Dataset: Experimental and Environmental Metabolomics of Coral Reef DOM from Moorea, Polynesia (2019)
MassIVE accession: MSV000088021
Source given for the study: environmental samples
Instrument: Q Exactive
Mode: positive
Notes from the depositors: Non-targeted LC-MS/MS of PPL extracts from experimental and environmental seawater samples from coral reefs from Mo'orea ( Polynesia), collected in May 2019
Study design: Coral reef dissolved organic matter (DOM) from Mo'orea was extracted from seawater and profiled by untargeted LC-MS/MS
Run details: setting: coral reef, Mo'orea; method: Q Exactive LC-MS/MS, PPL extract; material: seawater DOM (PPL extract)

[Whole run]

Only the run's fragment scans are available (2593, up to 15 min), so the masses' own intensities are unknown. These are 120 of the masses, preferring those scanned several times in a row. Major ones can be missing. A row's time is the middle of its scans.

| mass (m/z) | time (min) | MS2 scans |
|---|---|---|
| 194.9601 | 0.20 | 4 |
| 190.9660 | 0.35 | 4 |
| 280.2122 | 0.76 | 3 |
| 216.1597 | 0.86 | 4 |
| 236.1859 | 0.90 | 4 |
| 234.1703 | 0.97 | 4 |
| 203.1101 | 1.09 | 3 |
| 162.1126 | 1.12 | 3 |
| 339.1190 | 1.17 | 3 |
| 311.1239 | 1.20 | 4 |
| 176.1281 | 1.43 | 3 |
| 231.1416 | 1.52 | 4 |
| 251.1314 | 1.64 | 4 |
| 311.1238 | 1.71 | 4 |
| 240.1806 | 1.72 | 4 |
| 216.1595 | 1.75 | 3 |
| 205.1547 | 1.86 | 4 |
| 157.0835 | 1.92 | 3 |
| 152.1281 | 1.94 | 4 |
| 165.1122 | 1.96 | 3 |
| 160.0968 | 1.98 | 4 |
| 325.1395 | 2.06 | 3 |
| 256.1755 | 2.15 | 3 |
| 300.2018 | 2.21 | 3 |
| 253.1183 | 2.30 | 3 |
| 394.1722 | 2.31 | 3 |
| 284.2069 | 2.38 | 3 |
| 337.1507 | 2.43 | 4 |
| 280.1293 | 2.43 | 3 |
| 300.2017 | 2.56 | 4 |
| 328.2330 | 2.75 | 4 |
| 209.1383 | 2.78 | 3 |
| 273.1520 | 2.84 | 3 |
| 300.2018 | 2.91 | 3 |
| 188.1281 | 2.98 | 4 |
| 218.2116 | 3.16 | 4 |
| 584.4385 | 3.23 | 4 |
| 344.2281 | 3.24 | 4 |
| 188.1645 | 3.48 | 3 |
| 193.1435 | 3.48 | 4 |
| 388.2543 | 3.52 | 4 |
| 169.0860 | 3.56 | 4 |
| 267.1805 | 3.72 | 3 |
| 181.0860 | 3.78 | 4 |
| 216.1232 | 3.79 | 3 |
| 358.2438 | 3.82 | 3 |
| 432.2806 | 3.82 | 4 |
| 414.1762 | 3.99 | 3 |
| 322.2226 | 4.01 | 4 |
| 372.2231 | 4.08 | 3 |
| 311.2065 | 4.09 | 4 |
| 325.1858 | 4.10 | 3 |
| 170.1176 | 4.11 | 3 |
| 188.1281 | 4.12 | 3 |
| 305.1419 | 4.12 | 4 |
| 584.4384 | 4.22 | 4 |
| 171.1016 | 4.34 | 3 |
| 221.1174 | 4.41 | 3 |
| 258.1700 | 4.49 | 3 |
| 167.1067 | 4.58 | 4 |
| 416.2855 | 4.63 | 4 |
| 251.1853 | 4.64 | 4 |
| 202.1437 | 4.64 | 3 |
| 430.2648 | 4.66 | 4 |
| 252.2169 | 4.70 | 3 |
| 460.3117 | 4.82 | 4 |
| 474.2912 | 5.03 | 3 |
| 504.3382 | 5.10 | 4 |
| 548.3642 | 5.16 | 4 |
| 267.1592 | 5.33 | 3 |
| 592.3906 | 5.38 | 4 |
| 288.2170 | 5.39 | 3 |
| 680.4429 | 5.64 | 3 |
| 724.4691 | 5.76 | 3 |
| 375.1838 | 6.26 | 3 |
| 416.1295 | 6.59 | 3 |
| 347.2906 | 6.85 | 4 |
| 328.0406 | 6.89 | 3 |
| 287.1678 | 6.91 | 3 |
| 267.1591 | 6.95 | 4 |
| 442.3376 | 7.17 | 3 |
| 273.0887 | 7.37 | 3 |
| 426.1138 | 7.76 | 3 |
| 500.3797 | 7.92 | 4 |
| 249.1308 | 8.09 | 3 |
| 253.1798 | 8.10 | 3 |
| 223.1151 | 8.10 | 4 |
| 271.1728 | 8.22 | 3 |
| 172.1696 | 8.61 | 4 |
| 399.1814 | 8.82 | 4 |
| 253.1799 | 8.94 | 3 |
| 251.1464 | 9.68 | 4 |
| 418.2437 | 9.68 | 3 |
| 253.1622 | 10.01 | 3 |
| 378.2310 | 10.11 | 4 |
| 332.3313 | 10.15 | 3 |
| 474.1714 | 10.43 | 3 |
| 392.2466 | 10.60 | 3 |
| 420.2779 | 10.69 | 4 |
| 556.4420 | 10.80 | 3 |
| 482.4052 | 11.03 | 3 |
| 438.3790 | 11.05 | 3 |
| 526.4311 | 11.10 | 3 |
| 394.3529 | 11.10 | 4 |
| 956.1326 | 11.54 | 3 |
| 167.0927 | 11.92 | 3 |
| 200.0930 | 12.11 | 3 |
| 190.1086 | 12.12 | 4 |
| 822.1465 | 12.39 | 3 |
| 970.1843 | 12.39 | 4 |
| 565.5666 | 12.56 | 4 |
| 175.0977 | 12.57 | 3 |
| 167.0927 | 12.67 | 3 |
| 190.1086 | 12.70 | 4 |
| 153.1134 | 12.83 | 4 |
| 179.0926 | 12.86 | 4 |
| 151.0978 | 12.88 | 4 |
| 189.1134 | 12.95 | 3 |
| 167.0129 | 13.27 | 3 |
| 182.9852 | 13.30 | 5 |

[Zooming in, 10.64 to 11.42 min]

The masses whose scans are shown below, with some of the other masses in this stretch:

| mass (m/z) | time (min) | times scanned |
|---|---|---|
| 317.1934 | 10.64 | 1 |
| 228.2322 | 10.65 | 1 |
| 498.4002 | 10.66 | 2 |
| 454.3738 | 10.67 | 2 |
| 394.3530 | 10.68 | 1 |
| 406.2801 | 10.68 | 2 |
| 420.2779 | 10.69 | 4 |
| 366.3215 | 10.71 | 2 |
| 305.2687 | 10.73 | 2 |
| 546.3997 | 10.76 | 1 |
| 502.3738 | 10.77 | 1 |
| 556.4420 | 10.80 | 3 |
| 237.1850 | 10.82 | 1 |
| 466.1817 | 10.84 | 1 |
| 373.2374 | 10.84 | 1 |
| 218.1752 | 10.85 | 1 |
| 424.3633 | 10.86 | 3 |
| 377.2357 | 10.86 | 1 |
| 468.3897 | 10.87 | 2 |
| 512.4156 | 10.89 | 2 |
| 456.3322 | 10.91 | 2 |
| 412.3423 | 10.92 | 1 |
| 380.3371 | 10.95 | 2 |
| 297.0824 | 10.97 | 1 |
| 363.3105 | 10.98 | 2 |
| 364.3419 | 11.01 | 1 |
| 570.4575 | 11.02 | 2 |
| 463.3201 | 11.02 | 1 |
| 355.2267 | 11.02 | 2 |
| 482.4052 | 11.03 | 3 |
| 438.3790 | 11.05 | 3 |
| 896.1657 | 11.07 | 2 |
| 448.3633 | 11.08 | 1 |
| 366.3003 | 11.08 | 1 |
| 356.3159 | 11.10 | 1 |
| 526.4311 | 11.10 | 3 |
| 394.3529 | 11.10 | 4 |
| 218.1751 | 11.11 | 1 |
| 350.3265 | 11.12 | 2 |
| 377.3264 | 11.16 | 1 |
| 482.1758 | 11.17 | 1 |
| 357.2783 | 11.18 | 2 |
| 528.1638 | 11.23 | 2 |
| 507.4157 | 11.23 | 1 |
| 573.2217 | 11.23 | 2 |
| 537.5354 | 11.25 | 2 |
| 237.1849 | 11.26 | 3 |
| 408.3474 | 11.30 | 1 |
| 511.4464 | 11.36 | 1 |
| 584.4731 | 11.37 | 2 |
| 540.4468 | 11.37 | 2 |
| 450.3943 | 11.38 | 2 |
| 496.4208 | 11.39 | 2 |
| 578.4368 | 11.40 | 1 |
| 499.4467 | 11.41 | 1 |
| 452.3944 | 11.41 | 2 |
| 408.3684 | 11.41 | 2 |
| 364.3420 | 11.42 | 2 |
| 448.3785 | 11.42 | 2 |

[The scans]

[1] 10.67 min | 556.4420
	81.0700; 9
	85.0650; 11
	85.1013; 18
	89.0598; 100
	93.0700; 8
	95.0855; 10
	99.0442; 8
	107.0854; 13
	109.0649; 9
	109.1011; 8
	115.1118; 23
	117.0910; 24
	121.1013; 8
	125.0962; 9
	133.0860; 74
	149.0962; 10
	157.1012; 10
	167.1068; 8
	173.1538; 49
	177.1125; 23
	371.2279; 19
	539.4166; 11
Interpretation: Ion C28H62NO9+, likely [M+NH4]+ of C28H58O9; structure open. Likely class: Organooxygen compounds.
Assigned peaks:
81.0700: C6H9+
85.0650: C5H9O+
85.1013: C6H13+
89.0598: C4H9O2+
93.0700: C7H9+
95.0855: C7H11+
99.0442: C5H7O2+
107.0854: C8H11+
109.0649: C7H9O+
109.1011: C8H13+
115.1118: C7H15O+
117.0910: C6H13O2+
121.1013: C9H13+
125.0962: C8H13O+
133.0860: C6H13O3+
149.0962: C10H13O+
157.1012: C12H13+
167.1068: C10H15O2+
173.1538: C10H21O2+
177.1125: C8H17O4+
371.2279: C16H35O9+ (loss of C12H27N)
539.4166: C28H59O9+ (loss of NH3)

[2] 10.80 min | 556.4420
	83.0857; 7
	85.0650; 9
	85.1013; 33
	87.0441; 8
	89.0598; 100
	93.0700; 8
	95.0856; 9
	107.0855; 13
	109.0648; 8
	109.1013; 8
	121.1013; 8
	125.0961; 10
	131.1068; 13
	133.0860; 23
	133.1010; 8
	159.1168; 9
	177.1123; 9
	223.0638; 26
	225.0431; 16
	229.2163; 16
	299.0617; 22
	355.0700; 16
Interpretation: Ion C28H62NO9+, likely [M+NH4]+ of C28H58O9; structure open.
Assigned peaks:
83.0857: C6H11+
85.0650: C5H9O+
85.1013: C6H13+
87.0441: C4H7O2+
89.0598: C4H9O2+
93.0700: C7H9+
95.0856: C7H11+
107.0855: C8H11+
109.0648: C7H9O+
109.1013: C8H13+
121.1013: C9H13+
125.0961: C8H13O+
131.1068: C7H15O2+
133.0860: C6H13O3+
133.1010: C10H13+
159.1168: C12H15+
177.1123: C8H17O4+
229.2163: C14H29O2+
Ranked candidates for C28H58O9 [M+NH4]+:
Octaethylene glycol monododecyl ether, CCCCCCCCCCCCOCCOCCOCCOCCOCCOCCOCCOCCO (0.50)
other (0.50)

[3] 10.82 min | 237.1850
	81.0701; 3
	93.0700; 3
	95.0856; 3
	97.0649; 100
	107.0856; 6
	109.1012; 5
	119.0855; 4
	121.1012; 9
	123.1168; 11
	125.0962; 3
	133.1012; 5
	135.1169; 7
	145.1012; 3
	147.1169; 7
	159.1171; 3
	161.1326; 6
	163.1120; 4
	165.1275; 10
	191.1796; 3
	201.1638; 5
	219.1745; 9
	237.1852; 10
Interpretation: Ion C15H25O2+, likely [M+H]+ of C15H24O2; structure open.
Assigned peaks:
97.0649: C6H9O+ (loss of C9H16O)
107.0856: C8H11+ (loss of C7H14O2)
109.1012: C8H13+ (loss of C7H12O2)
121.1012: C9H13+ (loss of C6H12O2)
123.1168: C9H15+ (loss of C6H10O2)
133.1012: C10H13+ (loss of C5H12O2)
135.1169: C10H15+ (loss of C5H10O2)
147.1169: C11H15+ (loss of C4H10O2)
161.1326: C12H17+ (loss of C3H8O2)
163.1120: C11H15O+ (loss of C4H10O)
165.1275: C11H17O+ (loss of C4H8O)
201.1638: C15H21+ (loss of 2 H2O)
219.1745: C15H23O+ (loss of H2O)
237.1852: precursor

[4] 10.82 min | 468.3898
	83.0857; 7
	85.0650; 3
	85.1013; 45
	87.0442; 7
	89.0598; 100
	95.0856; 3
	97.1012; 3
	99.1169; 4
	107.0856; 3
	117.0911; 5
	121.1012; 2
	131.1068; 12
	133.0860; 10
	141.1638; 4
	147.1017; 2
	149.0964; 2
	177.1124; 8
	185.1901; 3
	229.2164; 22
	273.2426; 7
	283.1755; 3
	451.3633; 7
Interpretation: Ion C24H54NO7+, likely [M+NH4]+ of C24H50O7; structure open. Likely class: Organooxygen compounds.
Assigned peaks:
83.0857: C6H11+
85.1013: C6H13+
87.0442: C4H7O2+
117.0911: C6H13O2+
131.1068: C7H15O2+
229.2164: C14H29O2+
451.3633: C24H51O7+ (loss of NH3)

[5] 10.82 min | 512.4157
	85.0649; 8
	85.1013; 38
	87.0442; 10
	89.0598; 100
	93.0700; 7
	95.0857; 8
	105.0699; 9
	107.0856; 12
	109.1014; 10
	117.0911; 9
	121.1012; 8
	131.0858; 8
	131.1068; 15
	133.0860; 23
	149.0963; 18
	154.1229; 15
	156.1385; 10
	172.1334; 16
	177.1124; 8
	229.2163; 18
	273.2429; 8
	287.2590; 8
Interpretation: Ion formula probably C26H58NO8+. A better scan would help confirm this.
Assigned peaks:
85.0649: C5H9O+
85.1013: C6H13+
87.0442: C4H7O2+
89.0598: C4H9O2+
93.0700: C7H9+
95.0857: C7H11+
105.0699: C8H9+
107.0856: C8H11+
109.1014: C8H13+
117.0911: C6H13O2+
121.1012: C9H13+
131.0858: C10H11+
131.1068: C7H15O2+
133.0860: C6H13O3+
149.0963: C10H13O+
154.1229: C9H16NO+
156.1385: C9H18NO+
172.1334: C9H18NO2+
177.1124: C8H17O4+
229.2163: C14H29O2+
273.2429: C16H33O3+
Ranked candidates for C26H54O8 [M+NH4]+:
Dodecylheptaglycol, CCCCCCCCCCCCOCCOCCOCCOCCOCCOCCOCCO (0.24)
other (0.76)

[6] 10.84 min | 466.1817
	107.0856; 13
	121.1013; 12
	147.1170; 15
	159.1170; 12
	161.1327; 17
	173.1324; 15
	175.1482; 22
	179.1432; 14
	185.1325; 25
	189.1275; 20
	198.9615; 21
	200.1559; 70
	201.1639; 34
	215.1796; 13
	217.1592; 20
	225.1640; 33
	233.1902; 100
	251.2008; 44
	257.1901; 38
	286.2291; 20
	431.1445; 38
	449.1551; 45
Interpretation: Formula only (level 4): ion C21H28N3O9+; adduct uncertain.
Assigned peaks:
107.0856: C8H11+
121.1013: C9H13+
147.1170: C11H15+
159.1170: C12H15+
161.1327: C12H17+
173.1324: C13H17+
175.1482: C13H19+
179.1432: C12H19O+
185.1325: C14H17+
189.1275: C13H17O+
200.1559: C15H20+•
201.1639: C15H21+
215.1796: C16H23+
217.1592: C15H21O+
225.1640: C17H21+
233.1902: C16H25O+
257.1901: C18H25O+
431.1445: C21H23N2O8+ (loss of H2O + NH3)
449.1551: C21H25N2O9+ (loss of NH3)

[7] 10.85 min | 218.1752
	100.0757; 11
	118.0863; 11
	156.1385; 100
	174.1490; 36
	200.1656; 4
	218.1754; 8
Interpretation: Composition C11H24NO3+; not identified further.
Assigned peaks:
100.0757: C5H10NO+ (loss of C6H14O2)
118.0863: C5H12NO2+ (loss of C6H12O)
156.1385: C9H18NO+ (loss of C2H6O2)
174.1490: C9H20NO2+ (loss of C2H4O)
200.1656: C11H22NO2+ (loss of H2O)
218.1754: precursor

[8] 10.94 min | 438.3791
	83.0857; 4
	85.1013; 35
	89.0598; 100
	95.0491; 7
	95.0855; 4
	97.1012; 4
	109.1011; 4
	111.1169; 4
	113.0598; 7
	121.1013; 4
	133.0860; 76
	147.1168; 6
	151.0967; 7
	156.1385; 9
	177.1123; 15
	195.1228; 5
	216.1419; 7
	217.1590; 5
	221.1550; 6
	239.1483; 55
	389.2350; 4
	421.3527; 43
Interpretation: Ion C23H52NO6+, likely [M+NH4]+ of C23H48O6; structure open. Likely class: Organooxygen compounds.
Assigned peaks:
85.1013: C6H13+
95.0491: C6H7O+
95.0855: C7H11+
111.1169: C8H15+
113.0598: C6H9O2+
121.1013: C9H13+
147.1168: C11H15+
151.0967: C6H15O4+
156.1385: C9H18NO+
195.1228: C8H19O5+
217.1590: C15H21O+
239.1483: C10H23O6+ (loss of C13H29N)
421.3527: C23H49O6+ (loss of NH3)

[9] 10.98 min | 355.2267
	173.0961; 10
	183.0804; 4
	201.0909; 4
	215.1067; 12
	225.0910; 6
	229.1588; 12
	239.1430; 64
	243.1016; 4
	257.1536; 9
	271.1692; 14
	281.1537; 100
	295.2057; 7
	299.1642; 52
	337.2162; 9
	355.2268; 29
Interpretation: Composition C23H31O3+; not identified further.
Assigned peaks:
173.0961: C12H13O+ (loss of C11H18O2)
215.1067: C14H15O2+ (loss of C9H16O)
225.0910: C15H13O2+ (loss of C8H18O)
229.1588: C16H21O+ (loss of C7H10O2)
239.1430: C17H19O+ (loss of C6H12O2)
257.1536: C17H21O2+ (loss of C6H10O)
271.1692: C18H23O2+ (loss of C5H8O)
281.1537: C19H21O2+ (loss of C4H10O)
295.2057: C21H27O+ (loss of C2H4O2)
299.1642: C19H23O3+ (loss of C4H8)
337.2162: C23H29O2+ (loss of H2O)
355.2268: precursor

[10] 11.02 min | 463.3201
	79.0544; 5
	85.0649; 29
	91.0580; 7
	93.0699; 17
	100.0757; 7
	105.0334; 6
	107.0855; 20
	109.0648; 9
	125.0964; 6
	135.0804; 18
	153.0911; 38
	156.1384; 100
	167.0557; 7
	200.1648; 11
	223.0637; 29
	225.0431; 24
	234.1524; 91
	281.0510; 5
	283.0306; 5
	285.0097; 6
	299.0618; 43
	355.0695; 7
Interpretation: Fragments with one fitting formula: 156.1384 C9H18NO+, 153.0911 C9H13O2+, 135.0804 C9H11O+, 125.0964 C8H13O+, 109.0648 C7H9O+, 107.0855 C8H11+, 100.0757 C5H10NO+, 93.0699 C7H9+, 85.0649 C5H9O+. Formula: undetermined. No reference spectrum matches.

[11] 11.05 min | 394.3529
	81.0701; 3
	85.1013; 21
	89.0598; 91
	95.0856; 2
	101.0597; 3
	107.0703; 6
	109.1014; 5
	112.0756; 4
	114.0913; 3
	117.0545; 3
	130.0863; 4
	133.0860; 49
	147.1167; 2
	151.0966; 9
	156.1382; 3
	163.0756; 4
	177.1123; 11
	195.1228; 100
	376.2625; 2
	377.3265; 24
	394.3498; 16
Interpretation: Ion C21H48NO5+, likely [M+NH4]+ of C21H44O5; structure open. Likely class: Organooxygen compounds.
Assigned peaks:
85.1013: C6H13+
107.0703: C4H11O3+
109.1014: C8H13+
151.0966: C6H15O4+
195.1228: C8H19O5+ (loss of C13H29N)
377.3265: C21H45O5+ (loss of NH3)
394.3498: precursor
Ranked candidates for C21H44O5 [M+NH4]+:
2-[2-[2-(2-tridecoxyethoxy)ethoxy]ethoxy]ethanol, CCCCCCCCCCCCCOCCOCCOCCOCCO (0.13)
2-[2-[2-(2-tridecan-7-yloxyethoxy)ethoxy]ethoxy]ethanol, CCCCCCC(CCCCCC)OCCOCCOCCOCCO (0.06)
CCCCCCCCCCCC(C)OCCOCCOCCOCCO (in silico) (0.04)
other (0.77)

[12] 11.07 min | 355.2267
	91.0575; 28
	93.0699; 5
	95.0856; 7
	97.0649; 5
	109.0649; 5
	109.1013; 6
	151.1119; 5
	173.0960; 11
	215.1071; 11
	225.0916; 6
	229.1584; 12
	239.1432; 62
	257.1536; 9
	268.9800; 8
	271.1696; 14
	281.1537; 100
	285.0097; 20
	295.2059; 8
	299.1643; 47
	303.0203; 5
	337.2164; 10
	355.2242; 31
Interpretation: Composition C23H31O3+; not identified further.
Assigned peaks:
93.0699: C7H9+
95.0856: C7H11+
97.0649: C6H9O+
109.0649: C7H9O+
109.1013: C8H13+
151.1119: C10H15O+
173.0960: C12H13O+ (loss of C11H18O2)
215.1071: C14H15O2+ (loss of C9H16O)
225.0916: C15H13O2+ (loss of C8H18O)
229.1584: C16H21O+ (loss of C7H10O2)
239.1432: C17H19O+ (loss of C6H12O2)
257.1536: C17H21O2+ (loss of C6H10O)
271.1696: C18H23O2+ (loss of C5H8O)
281.1537: C19H21O2+ (loss of C4H10O)
295.2059: C21H27O+ (loss of C2H4O2)
299.1643: C19H23O3+ (loss of C4H8)
337.2164: C23H29O2+ (loss of H2O)
355.2242: precursor

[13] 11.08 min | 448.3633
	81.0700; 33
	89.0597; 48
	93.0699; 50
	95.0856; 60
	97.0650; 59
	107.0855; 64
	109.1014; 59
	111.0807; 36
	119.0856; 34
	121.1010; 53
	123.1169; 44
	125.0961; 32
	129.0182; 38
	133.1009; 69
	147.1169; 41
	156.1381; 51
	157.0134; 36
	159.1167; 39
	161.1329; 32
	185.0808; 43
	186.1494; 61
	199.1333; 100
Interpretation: Composition C24H50NO6+; not identified further. Another ion of the same compound would help confirm this.
Assigned peaks:
81.0700: C6H9+
93.0699: C7H9+
95.0856: C7H11+
97.0650: C6H9O+
107.0855: C8H11+
109.1014: C8H13+
111.0807: C7H11O+
119.0856: C9H11+
121.1010: C9H13+
123.1169: C9H15+
125.0961: C8H13O+
129.0182: C5H5O4+
133.1009: C10H13+
147.1169: C11H15+
156.1381: C9H18NO+
159.1167: C12H15+
161.1329: C12H17+
185.0808: C9H13O4+
186.1494: C10H20NO2+
199.1333: C11H19O3+

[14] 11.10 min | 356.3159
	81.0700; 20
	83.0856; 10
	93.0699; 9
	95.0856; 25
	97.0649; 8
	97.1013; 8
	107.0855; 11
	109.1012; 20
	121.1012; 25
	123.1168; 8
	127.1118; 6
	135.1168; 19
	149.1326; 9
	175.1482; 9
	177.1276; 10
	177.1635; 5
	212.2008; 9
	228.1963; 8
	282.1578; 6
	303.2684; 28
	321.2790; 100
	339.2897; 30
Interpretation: Composition C21H42NO3+; not identified further.
Assigned peaks:
81.0700: C6H9+
83.0856: C6H11+
93.0699: C7H9+
95.0856: C7H11+
97.0649: C6H9O+
97.1013: C7H13+
107.0855: C8H11+
109.1012: C8H13+
121.1012: C9H13+
123.1168: C9H15+
127.1118: C8H15O+
135.1168: C10H15+
149.1326: C11H17+
175.1482: C13H19+
177.1276: C12H17O+
177.1635: C13H21+
212.2008: C13H26NO+ (loss of C8H16O2)
228.1963: C13H26NO2+ (loss of C8H16O)
303.2684: C21H35O+ (loss of 2 H2O + NH3)
321.2790: C21H37O2+ (loss of H2O + NH3)
339.2897: C21H39O3+ (loss of NH3)

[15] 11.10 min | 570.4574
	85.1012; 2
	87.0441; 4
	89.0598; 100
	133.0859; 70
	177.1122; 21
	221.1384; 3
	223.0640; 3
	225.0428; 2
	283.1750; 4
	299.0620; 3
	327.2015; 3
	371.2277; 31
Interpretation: Ion C29H64NO9+, likely [M+NH4]+ of C29H60O9; structure open. Likely class: Organooxygen compounds.
Assigned peaks:
87.0441: C4H7O2+
89.0598: C4H9O2+
133.0859: C6H13O3+
177.1122: C8H17O4+
283.1750: C12H27O7+
371.2277: C16H35O9+ (loss of C13H29N)
Ranked candidates for C29H60O9 [M+NH4]+:
CCCCCCCCCCCC(C)OCCOCCOCCOCCOCCOCCOCCOCCO (0.26)
CCCCCCCCCCCCCOCCOCCOCCOCCOCCOCCOCCOCCO (0.14)
CCCCCCCCCCC(CC)OCCOCCOCCOCCOCCOCCOCCOCCO (in silico) (0.04)
CCCCCCC(CCCCCC)OCCOCCOCCOCCOCCOCCOCCOCCO (in silico) (0.03)
other (0.53)

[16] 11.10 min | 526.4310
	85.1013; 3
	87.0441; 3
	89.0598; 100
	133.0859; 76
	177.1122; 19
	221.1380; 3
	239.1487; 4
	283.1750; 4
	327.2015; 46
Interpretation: Ion C27H60NO8+, likely [M+NH4]+ of C27H56O8; structure open. Likely class: Organooxygen compounds.
Assigned peaks:
239.1487: C10H23O6+
283.1750: C12H27O7+
327.2015: C14H31O8+ (loss of C13H29N)
Ranked candidates for C27H56O8 [M+NH4]+:
CCCCCCCCCCCCCOCCOCCOCCOCCOCCOCCOCCO (0.19)
CCCCCCCCCCCC(C)OCCOCCOCCOCCOCCOCCOCCO (in silico) (0.10)
other (0.71)

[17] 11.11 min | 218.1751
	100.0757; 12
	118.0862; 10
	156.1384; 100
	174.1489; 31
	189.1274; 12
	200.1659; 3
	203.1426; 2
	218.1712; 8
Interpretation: Composition C11H24NO3+; not identified further.
Assigned peaks:
100.0757: C5H10NO+ (loss of C6H14O2)
118.0862: C5H12NO2+ (loss of C6H12O)
156.1384: C9H18NO+ (loss of C2H6O2)
174.1489: C9H20NO2+ (loss of C2H4O)

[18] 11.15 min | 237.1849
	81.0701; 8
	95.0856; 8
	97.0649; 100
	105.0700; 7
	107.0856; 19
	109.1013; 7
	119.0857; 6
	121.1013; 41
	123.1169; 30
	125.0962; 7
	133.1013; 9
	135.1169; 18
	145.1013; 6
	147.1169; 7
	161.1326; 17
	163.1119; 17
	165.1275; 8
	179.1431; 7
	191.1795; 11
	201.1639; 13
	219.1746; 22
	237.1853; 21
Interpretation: Composition C15H25O2+; not identified further.
Assigned peaks:
81.0701: C6H9+ (loss of C9H16O2)
95.0856: C7H11+ (loss of C8H14O2)
97.0649: C6H9O+ (loss of C9H16O)
105.0700: C8H9+ (loss of C7H16O2)
107.0856: C8H11+ (loss of C7H14O2)
109.1013: C8H13+ (loss of C7H12O2)
119.0857: C9H11+ (loss of C6H14O2)
121.1013: C9H13+ (loss of C6H12O2)
123.1169: C9H15+ (loss of C6H10O2)
125.0962: C8H13O+ (loss of C7H12O)
133.1013: C10H13+ (loss of C5H12O2)
135.1169: C10H15+ (loss of C5H10O2)
147.1169: C11H15+ (loss of C4H10O2)
161.1326: C12H17+ (loss of C3H8O2)
163.1119: C11H15O+ (loss of C4H10O)
165.1275: C11H17O+ (loss of C4H8O)
179.1431: C12H19O+ (loss of C3H6O)
191.1795: C14H23+ (loss of CH2O2)
201.1639: C15H21+ (loss of 2 H2O)
219.1746: C15H23O+ (loss of H2O)
237.1853: precursor

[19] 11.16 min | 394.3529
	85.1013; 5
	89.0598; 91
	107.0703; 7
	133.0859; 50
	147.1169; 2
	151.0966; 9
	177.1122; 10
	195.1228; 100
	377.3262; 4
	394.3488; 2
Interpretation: Ion C21H48NO5+, likely [M+NH4]+ of C21H44O5; structure open. Likely class: Organooxygen compounds.
Assigned peaks:
85.1013: C6H13+
107.0703: C4H11O3+
151.0966: C6H15O4+
195.1228: C8H19O5+ (loss of C13H29N)
377.3262: C21H45O5+ (loss of NH3)
394.3488: precursor
Ranked candidates for C21H44O5 [M+NH4]+:
2-[2-[2-(2-tridecoxyethoxy)ethoxy]ethoxy]ethanol, CCCCCCCCCCCCCOCCOCCOCCOCCO (0.13)
2-[2-[2-(2-tridecan-7-yloxyethoxy)ethoxy]ethoxy]ethanol, CCCCCCC(CCCCCC)OCCOCCOCCOCCO (0.06)
CCCCCCCCCCCC(C)OCCOCCOCCOCCO (in silico) (0.04)
other (0.77)

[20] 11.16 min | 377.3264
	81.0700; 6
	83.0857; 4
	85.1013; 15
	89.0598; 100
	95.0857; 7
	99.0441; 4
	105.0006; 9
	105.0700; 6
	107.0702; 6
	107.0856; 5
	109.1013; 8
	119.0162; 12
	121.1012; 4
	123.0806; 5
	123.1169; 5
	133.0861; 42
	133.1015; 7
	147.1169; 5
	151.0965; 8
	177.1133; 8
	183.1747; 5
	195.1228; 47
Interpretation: Appears at about the same time as scan 11, and the two masses fit one molecule, C21H44O5, as [M+NH4]+ there and [M+H]+ here. [M+H]+ of C21H44O5; a weak lead is 2-[2-[2-(2-tridecoxyethoxy)ethoxy]ethoxy]ethanol, CCCCCCCCCCCCCOCCOCCOCCOCCO or something close to it. Likely class: Organooxygen compounds.
Assigned peaks:
81.0700: C6H9+
83.0857: C6H11+
85.1013: C6H13+
95.0857: C7H11+
99.0441: C5H7O2+
105.0700: C8H9+
107.0702: C4H11O3+
107.0856: C8H11+
109.1013: C8H13+
121.1012: C9H13+
123.0806: C8H11O+
123.1169: C9H15+
133.1015: C10H13+
147.1169: C11H15+
151.0965: C6H15O4+
183.1747: C12H23O+
195.1228: C8H19O5+ (loss of C13H26)

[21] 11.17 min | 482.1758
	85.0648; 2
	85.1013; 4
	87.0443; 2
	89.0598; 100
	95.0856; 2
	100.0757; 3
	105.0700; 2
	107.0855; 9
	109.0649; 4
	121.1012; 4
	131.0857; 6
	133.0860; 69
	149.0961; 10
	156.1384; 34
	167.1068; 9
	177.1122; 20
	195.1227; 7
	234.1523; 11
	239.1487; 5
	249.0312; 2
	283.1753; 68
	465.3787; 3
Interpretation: Fragments with one fitting formula: 167.1068 C10H15O2+, 156.1384 C9H18NO+, 149.0961 C10H13O+, 133.0860 C6H13O3+, 131.0857 C10H11+, 107.0855 C8H11+, 89.0598 C4H9O2+. Formula: undetermined. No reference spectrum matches.

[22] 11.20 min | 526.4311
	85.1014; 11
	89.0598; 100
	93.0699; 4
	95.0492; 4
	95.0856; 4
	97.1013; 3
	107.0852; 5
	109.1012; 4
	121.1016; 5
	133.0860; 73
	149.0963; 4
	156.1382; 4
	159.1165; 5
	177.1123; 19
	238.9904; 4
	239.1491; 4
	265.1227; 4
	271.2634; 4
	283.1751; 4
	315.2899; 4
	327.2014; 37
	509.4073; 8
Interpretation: Ion C27H60NO8+, likely [M+NH4]+ of C27H56O8; structure open. Likely class: Organooxygen compounds.
Assigned peaks:
85.1014: C6H13+
95.0856: C7H11+
107.0852: C8H11+
121.1016: C9H13+
156.1382: C9H18NO+
159.1165: C12H15+
283.1751: C12H27O7+
327.2014: C14H31O8+ (loss of C13H29N)
Ranked candidates for C27H56O8 [M+NH4]+:
CCCCCCCCCCCCCOCCOCCOCCOCCOCCOCCOCCO (0.19)
CCCCCCCCCCCC(C)OCCOCCOCCOCCOCCOCCOCCO (in silico) (0.10)
other (0.71)

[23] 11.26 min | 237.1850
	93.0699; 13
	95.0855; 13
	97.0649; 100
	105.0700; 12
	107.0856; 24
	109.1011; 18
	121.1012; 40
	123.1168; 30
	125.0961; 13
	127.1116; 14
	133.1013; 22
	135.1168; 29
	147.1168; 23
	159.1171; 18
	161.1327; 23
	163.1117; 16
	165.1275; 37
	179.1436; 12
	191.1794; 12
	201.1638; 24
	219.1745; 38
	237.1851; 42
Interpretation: Composition C15H25O2+; not identified further.
Assigned peaks:
93.0699: C7H9+ (loss of C8H16O2)
95.0855: C7H11+ (loss of C8H14O2)
97.0649: C6H9O+ (loss of C9H16O)
105.0700: C8H9+ (loss of C7H16O2)
107.0856: C8H11+ (loss of C7H14O2)
109.1011: C8H13+ (loss of C7H12O2)
121.1012: C9H13+ (loss of C6H12O2)
123.1168: C9H15+ (loss of C6H10O2)
125.0961: C8H13O+ (loss of C7H12O)
127.1116: C8H15O+ (loss of C7H10O)
133.1013: C10H13+ (loss of C5H12O2)
135.1168: C10H15+ (loss of C5H10O2)
147.1168: C11H15+ (loss of C4H10O2)
159.1171: C12H15+
161.1327: C12H17+ (loss of C3H8O2)
163.1117: C11H15O+ (loss of C4H10O)
165.1275: C11H17O+ (loss of C4H8O)
179.1436: C12H19O+ (loss of C3H6O)
191.1794: C14H23+ (loss of CH2O2)
201.1638: C15H21+ (loss of 2 H2O)
219.1745: C15H23O+ (loss of H2O)
237.1851: precursor

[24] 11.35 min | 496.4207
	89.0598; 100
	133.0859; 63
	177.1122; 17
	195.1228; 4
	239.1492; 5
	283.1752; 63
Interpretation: Ion C26H58NO7+, likely [M+NH4]+ of C26H54O7; structure open. Likely class: Organooxygen compounds.
Assigned peaks:
195.1228: C8H19O5+
239.1492: C10H23O6+
283.1752: C12H27O7+

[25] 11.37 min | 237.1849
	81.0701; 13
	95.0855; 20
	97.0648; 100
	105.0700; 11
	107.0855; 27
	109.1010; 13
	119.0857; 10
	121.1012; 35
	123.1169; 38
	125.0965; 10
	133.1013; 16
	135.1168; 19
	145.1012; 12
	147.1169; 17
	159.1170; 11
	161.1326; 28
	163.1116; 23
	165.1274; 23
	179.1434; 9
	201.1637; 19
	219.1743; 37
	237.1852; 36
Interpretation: Composition C15H25O2+; not identified further.
Assigned peaks:
81.0701: C6H9+ (loss of C9H16O2)
95.0855: C7H11+ (loss of C8H14O2)
97.0648: C6H9O+ (loss of C9H16O)
105.0700: C8H9+ (loss of C7H16O2)
107.0855: C8H11+ (loss of C7H14O2)
109.1010: C8H13+ (loss of C7H12O2)
119.0857: C9H11+ (loss of C6H14O2)
121.1012: C9H13+ (loss of C6H12O2)
123.1169: C9H15+ (loss of C6H10O2)
125.0965: C8H13O+ (loss of C7H12O)
133.1013: C10H13+ (loss of C5H12O2)
135.1168: C10H15+ (loss of C5H10O2)
147.1169: C11H15+ (loss of C4H10O2)
159.1170: C12H15+
161.1326: C12H17+ (loss of C3H8O2)
163.1116: C11H15O+ (loss of C4H10O)
165.1274: C11H17O+ (loss of C4H8O)
179.1434: C12H19O+ (loss of C3H6O)
201.1637: C15H21+ (loss of 2 H2O)
219.1743: C15H23O+ (loss of H2O)
237.1852: precursor

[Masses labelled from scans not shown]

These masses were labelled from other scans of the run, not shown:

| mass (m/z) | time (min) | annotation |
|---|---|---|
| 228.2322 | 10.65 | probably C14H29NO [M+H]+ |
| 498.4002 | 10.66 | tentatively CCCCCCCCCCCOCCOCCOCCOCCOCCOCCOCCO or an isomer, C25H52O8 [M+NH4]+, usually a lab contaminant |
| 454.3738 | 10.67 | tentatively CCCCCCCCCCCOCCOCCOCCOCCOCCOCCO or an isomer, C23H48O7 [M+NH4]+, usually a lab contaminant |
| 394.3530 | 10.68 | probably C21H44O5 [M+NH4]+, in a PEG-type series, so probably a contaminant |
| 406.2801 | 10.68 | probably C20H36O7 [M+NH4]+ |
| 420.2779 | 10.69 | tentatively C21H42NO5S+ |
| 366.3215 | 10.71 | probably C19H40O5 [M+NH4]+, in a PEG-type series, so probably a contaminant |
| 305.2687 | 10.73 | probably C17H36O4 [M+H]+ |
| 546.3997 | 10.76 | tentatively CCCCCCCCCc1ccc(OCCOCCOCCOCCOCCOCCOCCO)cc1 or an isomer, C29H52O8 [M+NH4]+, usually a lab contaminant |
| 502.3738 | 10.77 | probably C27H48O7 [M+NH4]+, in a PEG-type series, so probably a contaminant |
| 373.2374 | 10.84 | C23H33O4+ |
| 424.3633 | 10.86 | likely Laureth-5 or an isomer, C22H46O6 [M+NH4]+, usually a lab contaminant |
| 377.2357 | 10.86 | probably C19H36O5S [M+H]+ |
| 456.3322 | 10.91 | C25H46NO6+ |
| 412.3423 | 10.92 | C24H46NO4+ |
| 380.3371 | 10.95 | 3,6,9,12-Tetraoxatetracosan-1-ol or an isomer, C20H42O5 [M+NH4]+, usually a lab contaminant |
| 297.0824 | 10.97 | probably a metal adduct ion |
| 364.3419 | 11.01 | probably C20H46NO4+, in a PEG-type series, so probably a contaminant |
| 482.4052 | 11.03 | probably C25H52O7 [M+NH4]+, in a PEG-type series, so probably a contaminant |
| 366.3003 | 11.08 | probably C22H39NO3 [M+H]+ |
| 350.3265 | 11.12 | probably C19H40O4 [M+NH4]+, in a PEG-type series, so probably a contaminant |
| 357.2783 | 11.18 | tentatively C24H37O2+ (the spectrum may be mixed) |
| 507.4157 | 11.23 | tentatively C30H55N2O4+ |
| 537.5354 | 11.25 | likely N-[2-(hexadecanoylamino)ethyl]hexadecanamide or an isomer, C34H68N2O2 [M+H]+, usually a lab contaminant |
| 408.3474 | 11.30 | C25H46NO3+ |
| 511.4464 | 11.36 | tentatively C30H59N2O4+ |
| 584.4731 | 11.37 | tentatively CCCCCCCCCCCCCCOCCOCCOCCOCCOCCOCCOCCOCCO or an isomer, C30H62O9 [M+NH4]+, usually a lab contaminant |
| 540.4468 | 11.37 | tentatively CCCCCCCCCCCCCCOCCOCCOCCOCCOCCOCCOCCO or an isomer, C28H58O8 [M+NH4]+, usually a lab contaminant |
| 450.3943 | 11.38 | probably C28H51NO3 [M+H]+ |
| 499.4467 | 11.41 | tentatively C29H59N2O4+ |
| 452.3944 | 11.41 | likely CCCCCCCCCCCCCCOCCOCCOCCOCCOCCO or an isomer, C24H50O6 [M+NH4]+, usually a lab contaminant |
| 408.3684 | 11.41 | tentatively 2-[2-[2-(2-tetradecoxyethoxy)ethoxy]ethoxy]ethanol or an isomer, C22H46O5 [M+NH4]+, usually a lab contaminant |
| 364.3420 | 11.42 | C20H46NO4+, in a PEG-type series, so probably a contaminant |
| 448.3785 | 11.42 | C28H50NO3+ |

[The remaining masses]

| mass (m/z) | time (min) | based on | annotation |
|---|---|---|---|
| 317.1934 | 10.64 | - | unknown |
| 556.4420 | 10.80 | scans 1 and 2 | probably C28H58O9 [M+NH4]+, in a PEG-type series, so probably a contaminant |
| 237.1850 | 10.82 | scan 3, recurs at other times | probably C15H24O2 [M+H]+ (perhaps background, or a peak's tail) |
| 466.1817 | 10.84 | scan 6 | C21H28N3O9+ |
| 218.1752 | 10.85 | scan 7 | C11H24NO3+ |
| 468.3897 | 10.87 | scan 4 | probably C24H50O7 [M+NH4]+, in a PEG-type series, so probably a contaminant |
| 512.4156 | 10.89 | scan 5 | tentatively C26H58NO8+, in a PEG-type series, so probably a contaminant |
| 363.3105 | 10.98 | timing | probably [M+H]+ of the molecule that gives 380.3371 (3,6,9,12-Tetraoxatetracosan-1-ol or an isomer), usually a lab contaminant |
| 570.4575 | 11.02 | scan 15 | probably C29H60O9 [M+NH4]+, in a PEG-type series, so probably a contaminant |
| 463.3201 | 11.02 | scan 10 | unknown |
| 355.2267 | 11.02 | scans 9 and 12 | C23H31O3+ |
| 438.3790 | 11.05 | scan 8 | probably C23H48O6 [M+NH4]+, in a PEG-type series, so probably a contaminant |
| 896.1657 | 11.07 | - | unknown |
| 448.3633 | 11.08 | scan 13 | probably C24H50NO6+ |
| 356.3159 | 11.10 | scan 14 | C21H42NO3+ |
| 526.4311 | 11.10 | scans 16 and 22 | probably C27H56O8 [M+NH4]+, in a PEG-type series, so probably a contaminant |
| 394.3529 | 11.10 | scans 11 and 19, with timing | probably [M+NH4]+ of the molecule that gives 377.3264 (C21H44O5), usually a lab contaminant |
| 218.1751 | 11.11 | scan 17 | C11H24NO3+ |
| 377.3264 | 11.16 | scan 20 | tentatively 2-[2-[2-(2-tridecoxyethoxy)ethoxy]ethoxy]ethanol or an isomer, C21H44O5 [M+H]+, usually a lab contaminant |
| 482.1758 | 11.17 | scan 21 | unknown |
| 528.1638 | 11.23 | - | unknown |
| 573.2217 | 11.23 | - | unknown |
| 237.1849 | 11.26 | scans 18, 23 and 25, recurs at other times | C15H25O2+ (perhaps background, or a peak's tail) |
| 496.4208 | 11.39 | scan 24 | probably C26H54O7 [M+NH4]+, in a PEG-type series, so probably a contaminant |
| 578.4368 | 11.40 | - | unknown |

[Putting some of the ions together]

- At 10.95 min, 2 masses probably come from one molecule, 3,6,9,12-Tetraoxatetracosan-1-ol or an isomer (C20H42O5), usually a lab contaminant: 380.3371 [M+NH4]+ and 363.3105 [M+H]+.
- At 11.16 min, 2 masses probably come from one molecule, tentatively 2-[2-[2-(2-tridecoxyethoxy)ethoxy]ethoxy]ethanol or an isomer (C21H44O5), usually a lab contaminant: 377.3264 [M+H]+ and 394.3529 [M+NH4]+.